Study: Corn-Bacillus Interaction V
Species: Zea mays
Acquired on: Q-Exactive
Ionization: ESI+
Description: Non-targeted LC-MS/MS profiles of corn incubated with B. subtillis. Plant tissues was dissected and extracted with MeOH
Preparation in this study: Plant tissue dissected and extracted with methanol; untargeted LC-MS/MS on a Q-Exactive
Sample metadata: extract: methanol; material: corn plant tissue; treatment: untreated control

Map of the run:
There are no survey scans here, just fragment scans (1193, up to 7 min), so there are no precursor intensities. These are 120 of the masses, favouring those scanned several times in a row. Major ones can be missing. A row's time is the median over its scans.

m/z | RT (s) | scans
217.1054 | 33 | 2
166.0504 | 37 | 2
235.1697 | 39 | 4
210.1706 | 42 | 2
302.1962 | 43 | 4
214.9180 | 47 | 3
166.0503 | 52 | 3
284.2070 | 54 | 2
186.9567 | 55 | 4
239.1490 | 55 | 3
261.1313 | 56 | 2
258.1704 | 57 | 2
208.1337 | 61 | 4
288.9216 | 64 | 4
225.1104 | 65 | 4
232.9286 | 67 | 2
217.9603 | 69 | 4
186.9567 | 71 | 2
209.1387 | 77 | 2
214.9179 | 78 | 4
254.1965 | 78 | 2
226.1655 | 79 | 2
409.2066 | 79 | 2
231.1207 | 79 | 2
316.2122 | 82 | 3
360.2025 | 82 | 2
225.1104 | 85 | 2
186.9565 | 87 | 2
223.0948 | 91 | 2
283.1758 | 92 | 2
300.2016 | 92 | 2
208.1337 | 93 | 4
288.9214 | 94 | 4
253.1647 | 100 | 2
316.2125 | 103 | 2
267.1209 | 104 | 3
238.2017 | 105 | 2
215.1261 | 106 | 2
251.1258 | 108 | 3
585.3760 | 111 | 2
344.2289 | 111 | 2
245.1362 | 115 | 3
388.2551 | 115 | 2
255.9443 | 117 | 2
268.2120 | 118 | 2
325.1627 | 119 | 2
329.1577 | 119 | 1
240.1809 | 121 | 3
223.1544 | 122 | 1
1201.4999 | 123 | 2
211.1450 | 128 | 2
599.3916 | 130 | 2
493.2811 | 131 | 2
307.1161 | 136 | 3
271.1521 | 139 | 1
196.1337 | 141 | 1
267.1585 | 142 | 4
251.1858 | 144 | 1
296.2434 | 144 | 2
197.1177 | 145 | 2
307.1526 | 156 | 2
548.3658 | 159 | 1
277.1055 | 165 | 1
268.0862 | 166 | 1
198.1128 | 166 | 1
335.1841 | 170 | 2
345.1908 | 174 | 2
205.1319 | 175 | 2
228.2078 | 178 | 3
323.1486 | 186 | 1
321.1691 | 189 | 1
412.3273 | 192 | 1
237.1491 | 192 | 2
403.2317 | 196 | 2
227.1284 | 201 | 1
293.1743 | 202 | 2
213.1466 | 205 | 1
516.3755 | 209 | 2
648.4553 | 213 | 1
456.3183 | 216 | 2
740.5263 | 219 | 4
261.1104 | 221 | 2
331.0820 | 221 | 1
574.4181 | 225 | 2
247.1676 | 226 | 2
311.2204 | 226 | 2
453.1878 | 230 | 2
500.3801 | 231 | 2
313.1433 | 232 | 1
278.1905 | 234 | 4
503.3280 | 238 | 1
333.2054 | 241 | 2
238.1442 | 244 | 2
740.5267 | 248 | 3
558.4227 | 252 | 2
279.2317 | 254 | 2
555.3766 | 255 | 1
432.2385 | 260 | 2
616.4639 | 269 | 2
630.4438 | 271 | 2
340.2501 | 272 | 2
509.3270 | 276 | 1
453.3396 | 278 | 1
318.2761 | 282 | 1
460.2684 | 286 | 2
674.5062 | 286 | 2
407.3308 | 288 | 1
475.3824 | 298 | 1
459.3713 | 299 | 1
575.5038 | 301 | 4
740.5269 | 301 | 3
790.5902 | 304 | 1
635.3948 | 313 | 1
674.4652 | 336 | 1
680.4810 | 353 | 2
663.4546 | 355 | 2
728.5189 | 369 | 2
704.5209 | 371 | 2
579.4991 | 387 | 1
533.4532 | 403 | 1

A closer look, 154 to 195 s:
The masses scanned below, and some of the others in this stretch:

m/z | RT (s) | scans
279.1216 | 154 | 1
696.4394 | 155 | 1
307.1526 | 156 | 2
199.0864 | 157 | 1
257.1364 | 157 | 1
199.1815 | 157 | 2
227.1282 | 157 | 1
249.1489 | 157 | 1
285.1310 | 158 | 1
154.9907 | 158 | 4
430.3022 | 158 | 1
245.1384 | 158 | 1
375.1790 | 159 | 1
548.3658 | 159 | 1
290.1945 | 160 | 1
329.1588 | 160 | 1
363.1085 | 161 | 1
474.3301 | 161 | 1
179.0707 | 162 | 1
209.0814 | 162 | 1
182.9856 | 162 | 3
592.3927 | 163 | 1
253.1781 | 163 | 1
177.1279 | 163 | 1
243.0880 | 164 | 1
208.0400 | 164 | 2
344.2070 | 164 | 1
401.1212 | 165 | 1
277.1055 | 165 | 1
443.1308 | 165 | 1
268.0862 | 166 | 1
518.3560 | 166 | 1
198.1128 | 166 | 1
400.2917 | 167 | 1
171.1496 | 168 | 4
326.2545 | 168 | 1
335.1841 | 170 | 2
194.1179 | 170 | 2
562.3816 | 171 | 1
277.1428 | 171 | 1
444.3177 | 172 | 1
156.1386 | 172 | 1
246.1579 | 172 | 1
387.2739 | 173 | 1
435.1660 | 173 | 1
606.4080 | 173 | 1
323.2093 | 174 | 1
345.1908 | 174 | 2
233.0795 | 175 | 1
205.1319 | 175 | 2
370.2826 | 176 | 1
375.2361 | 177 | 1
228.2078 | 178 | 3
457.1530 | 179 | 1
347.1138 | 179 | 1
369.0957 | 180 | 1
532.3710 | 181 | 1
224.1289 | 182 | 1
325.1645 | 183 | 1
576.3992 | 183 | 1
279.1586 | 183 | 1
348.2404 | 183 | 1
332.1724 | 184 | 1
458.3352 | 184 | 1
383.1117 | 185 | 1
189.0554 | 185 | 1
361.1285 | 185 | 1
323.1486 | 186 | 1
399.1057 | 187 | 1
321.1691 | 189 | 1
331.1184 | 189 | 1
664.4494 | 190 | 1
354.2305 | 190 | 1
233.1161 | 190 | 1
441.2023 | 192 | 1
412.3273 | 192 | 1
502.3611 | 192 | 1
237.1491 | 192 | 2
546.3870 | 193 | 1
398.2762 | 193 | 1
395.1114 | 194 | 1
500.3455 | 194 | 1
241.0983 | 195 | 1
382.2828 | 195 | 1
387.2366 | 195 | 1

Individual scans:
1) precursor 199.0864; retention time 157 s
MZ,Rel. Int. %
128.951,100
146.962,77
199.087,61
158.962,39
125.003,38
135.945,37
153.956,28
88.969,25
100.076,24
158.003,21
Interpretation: Unassigned.

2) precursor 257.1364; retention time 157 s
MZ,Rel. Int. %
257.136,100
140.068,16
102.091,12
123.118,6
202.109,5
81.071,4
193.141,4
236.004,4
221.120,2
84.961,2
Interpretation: Fragments with one fitting formula: 81.071 C6H9+.

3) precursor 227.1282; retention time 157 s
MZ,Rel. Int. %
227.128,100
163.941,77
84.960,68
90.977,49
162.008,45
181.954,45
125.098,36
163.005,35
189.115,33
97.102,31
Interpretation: The ion is C12H19O4+. This scan alone may not settle the call. Much of the strong signal is not assigned to this ion.

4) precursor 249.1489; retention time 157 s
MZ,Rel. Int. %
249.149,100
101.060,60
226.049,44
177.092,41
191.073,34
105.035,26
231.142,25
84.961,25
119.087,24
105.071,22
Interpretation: The ion is C15H21O3+.

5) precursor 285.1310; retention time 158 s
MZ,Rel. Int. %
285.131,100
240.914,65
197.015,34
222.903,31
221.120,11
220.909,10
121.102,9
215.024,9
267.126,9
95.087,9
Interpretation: Fragments with one fitting formula: 121.102 C9H13+.

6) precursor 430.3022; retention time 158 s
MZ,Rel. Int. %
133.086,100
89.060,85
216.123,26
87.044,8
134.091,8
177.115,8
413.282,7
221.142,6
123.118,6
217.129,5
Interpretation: Assigned product ions: 216.123 C10H18NO4+, 133.086 C6H13O3+, 89.060 C4H9O2+. Tentative composition C19H44NO9+.

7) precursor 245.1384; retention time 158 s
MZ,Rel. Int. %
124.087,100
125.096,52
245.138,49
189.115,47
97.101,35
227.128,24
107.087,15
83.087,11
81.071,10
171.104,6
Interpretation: Tentative composition C12H21O5+.

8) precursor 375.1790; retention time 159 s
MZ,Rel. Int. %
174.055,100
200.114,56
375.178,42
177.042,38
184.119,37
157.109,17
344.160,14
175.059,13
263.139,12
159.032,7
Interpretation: Fragment formulas: 263.139 C14H19N2O3+, 200.114 C7H14N5O2+, 184.119 C7H14N5O+, 174.055 C10H8NO2+, 157.109 C6H13N4O+. Tentative composition C17H23N6O4+.

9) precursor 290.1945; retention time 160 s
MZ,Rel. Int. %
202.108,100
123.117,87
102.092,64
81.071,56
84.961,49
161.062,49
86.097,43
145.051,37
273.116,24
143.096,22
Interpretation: Tentative composition C14H28NO5+. This scan alone may not settle the call.

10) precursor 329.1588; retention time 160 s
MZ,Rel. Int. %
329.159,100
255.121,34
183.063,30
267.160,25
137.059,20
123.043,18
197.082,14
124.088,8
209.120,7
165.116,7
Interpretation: Tentative composition C14H26NaO7+. This scan alone may not settle the call.

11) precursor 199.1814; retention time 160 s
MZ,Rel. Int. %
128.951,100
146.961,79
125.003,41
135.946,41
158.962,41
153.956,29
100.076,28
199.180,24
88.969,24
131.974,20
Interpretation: Tentative composition C11H23N2O+. This spectrum alone may not be enough to confirm it. Much of the strong signal is not assigned to this ion.

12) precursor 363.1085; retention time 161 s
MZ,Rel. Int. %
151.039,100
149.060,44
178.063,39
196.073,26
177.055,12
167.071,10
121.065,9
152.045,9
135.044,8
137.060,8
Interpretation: Assigned product ions: 177.055 C10H9O3+, 167.071 C9H11O3+, 151.039 C8H7O3+, 149.060 C9H9O2+, 135.044 C8H7O2+, 121.065 C8H9O+. Likely formula C18H18O8 ([M+H]+, ion C18H19O8+).
Candidates for C18H18O8 [M+H]+, with the chance of each:
COc1cc(C(=O)C(CO)Oc2ccc(C(=O)O)cc2OC)ccc1O (in silico): 0.18
other: 0.82

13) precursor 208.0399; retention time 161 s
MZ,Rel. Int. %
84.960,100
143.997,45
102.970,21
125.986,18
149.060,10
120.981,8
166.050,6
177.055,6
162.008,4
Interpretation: Likely calcium adduct ion: CaC7H10N3O2+.

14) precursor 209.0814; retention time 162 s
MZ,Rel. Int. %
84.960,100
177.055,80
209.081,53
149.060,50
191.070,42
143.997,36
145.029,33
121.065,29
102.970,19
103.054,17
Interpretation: Assigned product ions: 191.070 C11H11O3+, 177.055 C10H9O3+, 149.060 C9H9O2+. The ion is C11H13O4+.

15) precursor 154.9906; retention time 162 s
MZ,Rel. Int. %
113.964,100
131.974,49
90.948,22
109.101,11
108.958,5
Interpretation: Reads as inorganic or metal-containing ion.

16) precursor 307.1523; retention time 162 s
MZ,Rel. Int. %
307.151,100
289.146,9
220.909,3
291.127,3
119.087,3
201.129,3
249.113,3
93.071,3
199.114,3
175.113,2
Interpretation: Tentative composition C15H24NaO5+. This scan alone may not settle the call.

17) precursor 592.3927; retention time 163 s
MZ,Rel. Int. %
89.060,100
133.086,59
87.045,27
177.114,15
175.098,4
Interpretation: Assigned product ions: 133.086 C6H13O3+, 89.060 C4H9O2+, 87.045 C4H7O2+. Likely formula C26H54O13 ([M+NH4]+, ion C26H58NO13+).
Candidates for C26H54O13 [M+NH4]+, with the chance of each:
CCOCCOCCOCCOCCOCCOCCOCCOCCOCCOCCOCCOCCO: 0.43
OCCOCCOCCOCCOCCOCCCCOCCOCCOCCOCCOCCOCCO: 0.05
other: 0.52

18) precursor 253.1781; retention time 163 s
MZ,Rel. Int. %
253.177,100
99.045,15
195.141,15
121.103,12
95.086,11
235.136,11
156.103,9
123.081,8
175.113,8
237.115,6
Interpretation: No confident match or formula.

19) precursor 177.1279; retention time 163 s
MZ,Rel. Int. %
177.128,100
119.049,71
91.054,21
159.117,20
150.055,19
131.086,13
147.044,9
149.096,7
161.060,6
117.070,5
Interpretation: Assigned ions: 159.117 C12H15+, 119.049 C8H7O+, 91.054 C7H7+. The ion is C12H17O+.

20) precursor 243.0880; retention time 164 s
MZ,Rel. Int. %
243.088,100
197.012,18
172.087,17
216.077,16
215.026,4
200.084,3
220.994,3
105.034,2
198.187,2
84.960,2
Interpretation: Fragments: 216.077 C11H10N3O2+, 172.087 C10H10N3+, 105.034 C7H5O+. [M+H]+ of C12H10N4O2, probably lumichrome, Cc1cc2nc3[nH]c(=O)[nH]c(=O)c3nc2cc1C.
Candidates for C12H10N4O2 [M+H]+, with the chance of each:
lumichrome, Cc1cc2nc3[nH]c(=O)[nH]c(=O)c3nc2cc1C: 0.89
other: 0.11

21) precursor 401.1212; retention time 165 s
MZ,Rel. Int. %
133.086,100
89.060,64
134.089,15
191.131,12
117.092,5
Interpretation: Likely formula C19H22O8 ([M+Na]+, ion C19H22NaO8+). This scan alone may not settle the call.
Candidates for C19H22O8 [M+Na]+, with the chance of each:
COc1cc(CO)cc(OC)c1OC(CO)C(O)c1ccc2c(c1)OCO2 (in silico): 0.06
COc1cc(C(=O)C(CO)Oc2c(OC)cc(CO)cc2OC)ccc1O (in silico): 0.05
other: 0.89

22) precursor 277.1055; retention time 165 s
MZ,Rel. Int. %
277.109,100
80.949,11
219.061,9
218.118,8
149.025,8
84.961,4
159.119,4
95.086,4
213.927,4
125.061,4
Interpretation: Fragments with one fitting formula: 125.061 C7H9O2+, 95.086 C7H11+.

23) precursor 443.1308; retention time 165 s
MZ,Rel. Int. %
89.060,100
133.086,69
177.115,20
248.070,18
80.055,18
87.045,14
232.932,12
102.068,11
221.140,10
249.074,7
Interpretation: Ranked ion formulas (unconfirmed): C19H27N2O6S2+ 0.09. Fragments with one fitting formula: 89.060 C4H9O2+, 87.045 C4H7O2+. Commonly read as 89.060 (polyethylene glycol unit), though other structures fit.

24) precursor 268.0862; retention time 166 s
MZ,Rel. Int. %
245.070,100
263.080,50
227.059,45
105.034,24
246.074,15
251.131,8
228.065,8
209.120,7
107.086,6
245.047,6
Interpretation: Reads as metal adduct ion.

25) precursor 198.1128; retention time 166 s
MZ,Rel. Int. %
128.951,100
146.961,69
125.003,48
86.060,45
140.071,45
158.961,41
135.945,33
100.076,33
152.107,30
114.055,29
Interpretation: Tentative composition C10H16NO3+. This spectrum alone may not be enough to confirm it. Much of the strong signal is not assigned to this ion.

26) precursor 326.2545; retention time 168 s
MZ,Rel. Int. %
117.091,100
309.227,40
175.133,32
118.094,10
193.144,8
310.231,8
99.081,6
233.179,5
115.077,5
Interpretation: Peaks explained: 309.227 C15H33O6+, 117.091 C6H13O2+. Tentatively PPG (5), CC(O)COC(C)COC(C)COC(C)COC(C)CO or a related isomer (C15H32O6, [M+NH4]+).
Candidates for C15H32O6 [M+NH4]+, with the chance of each:
PPG (5), CC(O)COC(C)COC(C)COC(C)COC(C)CO: 0.33
OCCCOCCCOCCCOCCCOCCCO: 0.22
CC(O)COCC(C)OCC(C)OCC(C)OCC(C)O (in silico): 0.06
CC(O)COC(C)COCC(C)OCC(C)OCC(C)O: 0.04
CC(O)COCC(C)OC(C)COCC(C)OC(C)CO: 0.03
other: 0.32

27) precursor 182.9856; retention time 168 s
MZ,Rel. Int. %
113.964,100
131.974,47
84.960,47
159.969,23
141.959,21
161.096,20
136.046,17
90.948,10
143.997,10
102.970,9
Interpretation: Reads as inorganic or metal-containing ion.

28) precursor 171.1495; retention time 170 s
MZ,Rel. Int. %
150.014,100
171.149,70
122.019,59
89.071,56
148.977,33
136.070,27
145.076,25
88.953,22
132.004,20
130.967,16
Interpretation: Tentative composition C9H19N2O+. This spectrum alone may not be enough to confirm it. Much of the strong signal is not assigned to this ion.

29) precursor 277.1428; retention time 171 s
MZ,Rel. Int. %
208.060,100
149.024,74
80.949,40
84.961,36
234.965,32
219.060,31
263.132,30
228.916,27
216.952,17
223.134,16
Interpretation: Unknown.

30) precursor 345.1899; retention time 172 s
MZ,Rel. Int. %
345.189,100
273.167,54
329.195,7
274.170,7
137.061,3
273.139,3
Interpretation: Likely formula C15H30O7 ([M+Na]+, ion C15H30NaO7+).
Candidates for C15H30O7 [M+Na]+, with the chance of each:
CCCCOCCOCCOCCOCCOCCC(=O)O: 0.48
CC(O)COC(C)COC(C)COC(C)COCCC(=O)O: 0.08
other: 0.44

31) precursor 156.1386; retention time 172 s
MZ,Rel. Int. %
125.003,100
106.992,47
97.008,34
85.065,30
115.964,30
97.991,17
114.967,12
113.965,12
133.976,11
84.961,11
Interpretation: Tentative composition C9H18NO+. Possibly formed in the source. Much of the strong signal is not assigned to this ion.

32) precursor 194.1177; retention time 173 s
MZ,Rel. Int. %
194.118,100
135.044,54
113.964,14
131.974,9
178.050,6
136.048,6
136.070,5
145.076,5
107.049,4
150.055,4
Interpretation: Fragments: 150.055 C8H8NO2+, 135.044 C8H7O2+, 107.049 C7H7O+. Tentative composition C11H16NO2+.

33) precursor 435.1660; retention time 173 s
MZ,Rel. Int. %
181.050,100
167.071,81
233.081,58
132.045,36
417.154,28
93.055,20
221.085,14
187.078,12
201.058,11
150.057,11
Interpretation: Assigned product ions: 417.154 C22H25O8+, 233.081 C13H13O4+, 181.050 C9H9O4+, 167.071 C9H11O3+. Likely formula C22H26O9 ([M+H]+, ion C22H27O9+).
Candidates for C22H26O9 [M+H]+, with the chance of each:
Ciwujiatone, COc1cc(C(=O)C2COC(c3cc(OC)c(O)c(OC)c3)C2CO)cc(OC)c1O: 0.50
other: 0.50

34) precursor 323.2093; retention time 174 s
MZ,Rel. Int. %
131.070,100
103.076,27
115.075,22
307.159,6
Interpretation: Appears at about the same time as scan 30, and the two masses fit one molecule, C15H30O7, as [M+Na]+ there and [M+H]+ here. The ion is then C15H31O7+.

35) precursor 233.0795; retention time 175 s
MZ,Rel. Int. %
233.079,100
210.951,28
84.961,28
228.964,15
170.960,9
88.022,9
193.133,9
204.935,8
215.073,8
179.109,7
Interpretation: Reads as inorganic or metal-containing ion. This scan alone may not settle the call.

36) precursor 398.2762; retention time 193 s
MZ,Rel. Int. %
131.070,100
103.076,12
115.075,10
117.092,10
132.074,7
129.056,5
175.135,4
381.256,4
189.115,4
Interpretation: Fragments: 131.070 C6H11O3+, 115.075 C6H11O2+, 103.076 C5H11O2+. Likely formula C18H36O8 ([M+NH4]+, ion C18H40NO8+).
Candidates for C18H36O8 [M+NH4]+, with the chance of each:
CC(O)COC(C)COC(C)COC(C)COC(C)COC(C)C(=O)O (in silico): 0.14
CC(O)COC(C)COC(C)COC(C)C(=O)OC(C)COC(C)CO: 0.05
other: 0.81

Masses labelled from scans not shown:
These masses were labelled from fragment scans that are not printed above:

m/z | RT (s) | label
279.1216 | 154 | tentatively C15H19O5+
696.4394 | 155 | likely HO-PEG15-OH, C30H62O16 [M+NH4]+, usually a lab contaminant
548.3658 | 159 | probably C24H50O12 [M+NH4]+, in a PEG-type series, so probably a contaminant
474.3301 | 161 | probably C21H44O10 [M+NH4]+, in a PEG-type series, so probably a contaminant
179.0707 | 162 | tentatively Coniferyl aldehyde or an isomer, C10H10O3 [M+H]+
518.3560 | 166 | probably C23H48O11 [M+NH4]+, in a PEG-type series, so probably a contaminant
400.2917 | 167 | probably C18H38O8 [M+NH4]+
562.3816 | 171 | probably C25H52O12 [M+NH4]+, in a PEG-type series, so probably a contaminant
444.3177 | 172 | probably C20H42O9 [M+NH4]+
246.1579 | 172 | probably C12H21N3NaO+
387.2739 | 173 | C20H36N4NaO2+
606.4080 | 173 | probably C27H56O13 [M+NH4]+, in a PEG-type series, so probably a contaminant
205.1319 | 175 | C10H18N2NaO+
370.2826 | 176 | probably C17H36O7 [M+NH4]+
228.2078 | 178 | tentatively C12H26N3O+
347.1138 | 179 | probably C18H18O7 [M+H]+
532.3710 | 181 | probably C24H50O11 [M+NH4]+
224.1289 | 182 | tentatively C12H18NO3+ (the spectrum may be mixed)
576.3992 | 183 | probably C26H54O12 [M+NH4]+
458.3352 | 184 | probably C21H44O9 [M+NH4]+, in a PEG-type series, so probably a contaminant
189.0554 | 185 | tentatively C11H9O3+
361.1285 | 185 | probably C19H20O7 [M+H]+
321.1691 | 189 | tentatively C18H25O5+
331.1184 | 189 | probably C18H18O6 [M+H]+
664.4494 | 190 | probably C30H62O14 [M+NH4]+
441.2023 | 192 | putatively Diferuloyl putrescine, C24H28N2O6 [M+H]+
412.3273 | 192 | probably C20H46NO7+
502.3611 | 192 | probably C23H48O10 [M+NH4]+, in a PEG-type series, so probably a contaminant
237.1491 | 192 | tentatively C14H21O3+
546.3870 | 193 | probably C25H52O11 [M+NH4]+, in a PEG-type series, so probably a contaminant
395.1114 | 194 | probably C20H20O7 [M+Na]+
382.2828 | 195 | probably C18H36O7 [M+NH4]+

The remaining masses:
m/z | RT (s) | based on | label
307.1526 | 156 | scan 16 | tentatively C15H24NaO5+
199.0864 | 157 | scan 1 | unassigned
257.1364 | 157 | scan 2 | unassigned
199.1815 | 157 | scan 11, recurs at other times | tentatively C11H23N2O+ (the spectrum may be mixed) (perhaps background, or a peak's tail)
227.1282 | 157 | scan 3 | probably C12H19O4+ (the spectrum may be mixed)
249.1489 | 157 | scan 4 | probably C15H21O3+
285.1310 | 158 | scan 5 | unassigned
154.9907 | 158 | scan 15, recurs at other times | probably an inorganic or metal-containing ion (perhaps background, or a peak's tail)
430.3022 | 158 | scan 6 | tentatively C19H44NO9+, in a PEG-type series, so probably a contaminant
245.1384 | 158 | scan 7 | tentatively C12H21O5+
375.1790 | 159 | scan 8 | tentatively C17H23N6O4+
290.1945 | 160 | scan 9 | tentatively C14H28NO5+
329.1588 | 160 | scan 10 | tentatively C14H26NaO7+
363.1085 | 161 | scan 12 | probably C18H18O8 [M+H]+
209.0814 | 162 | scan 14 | C11H13O4+
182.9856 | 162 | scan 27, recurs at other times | probably an inorganic or metal-containing ion (perhaps background, or a peak's tail)
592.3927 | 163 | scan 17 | probably C26H54O13 [M+NH4]+, in a PEG-type series, so probably a contaminant
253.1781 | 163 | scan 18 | unassigned
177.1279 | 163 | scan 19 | C12H17O+
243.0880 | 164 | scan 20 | likely lumichrome, C12H10N4O2 [M+H]+
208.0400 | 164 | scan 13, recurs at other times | probably a calcium adduct ion (perhaps background, or a peak's tail)
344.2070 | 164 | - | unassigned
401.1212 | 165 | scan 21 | probably C19H22O8 [M+Na]+
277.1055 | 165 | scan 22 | unassigned
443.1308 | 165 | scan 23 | unassigned
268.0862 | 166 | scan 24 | probably a metal adduct ion
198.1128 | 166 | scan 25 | tentatively C10H16NO3+ (the spectrum may be mixed)
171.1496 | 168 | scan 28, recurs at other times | tentatively C9H19N2O+ (the spectrum may be mixed) (perhaps background, or a peak's tail)
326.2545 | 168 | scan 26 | tentatively PPG (5) or an isomer, C15H32O6 [M+NH4]+, usually a lab contaminant
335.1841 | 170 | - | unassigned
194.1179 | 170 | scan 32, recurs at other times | tentatively C11H16NO2+ (perhaps background, or a peak's tail)
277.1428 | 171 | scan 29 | unassigned
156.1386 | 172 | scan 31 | tentatively C9H18NO+ (the spectrum may be mixed)
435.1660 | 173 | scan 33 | probably C22H26O9 [M+H]+
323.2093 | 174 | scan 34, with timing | probably [M+H]+ of the molecule that gives 345.1908 (C15H30O7)
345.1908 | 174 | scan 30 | probably C15H30O7 [M+Na]+
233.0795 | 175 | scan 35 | probably an inorganic or metal-containing ion
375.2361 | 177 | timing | probably [M+Na]+ of the molecule that gives 370.2826 (C17H36O7)
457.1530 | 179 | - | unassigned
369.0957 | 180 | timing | probably [M+Na]+ of the molecule that gives 347.1138 (C18H18O7)
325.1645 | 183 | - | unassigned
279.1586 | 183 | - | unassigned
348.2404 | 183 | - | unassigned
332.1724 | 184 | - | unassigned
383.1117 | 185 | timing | probably [M+Na]+ of the molecule that gives 361.1285 (C19H20O7)
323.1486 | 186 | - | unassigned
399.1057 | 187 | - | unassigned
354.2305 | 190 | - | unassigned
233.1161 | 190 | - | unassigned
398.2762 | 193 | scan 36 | probably C18H36O8 [M+NH4]+
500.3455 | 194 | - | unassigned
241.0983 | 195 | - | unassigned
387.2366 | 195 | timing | probably [M+Na]+ of the molecule that gives 382.2828 (C18H36O7)

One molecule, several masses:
- At 174 s, 2 masses probably come from one molecule, C15H30O7: 345.1908 [M+Na]+ and 323.2093 [M+H]+.
- At 176 s, 2 masses probably come from one molecule, C17H36O7: 370.2826 [M+NH4]+ and 375.2361 [M+Na]+.
- At 179 s, 2 masses probably come from one molecule, C18H18O7: 347.1138 [M+H]+ and 369.0957 [M+Na]+.
- At 185 s, 2 masses probably come from one molecule, C19H20O7: 361.1285 [M+H]+ and 383.1117 [M+Na]+.
- At 195 s, 2 masses probably come from one molecule, C18H36O7: 382.2828 [M+NH4]+ and 387.2366 [M+Na]+.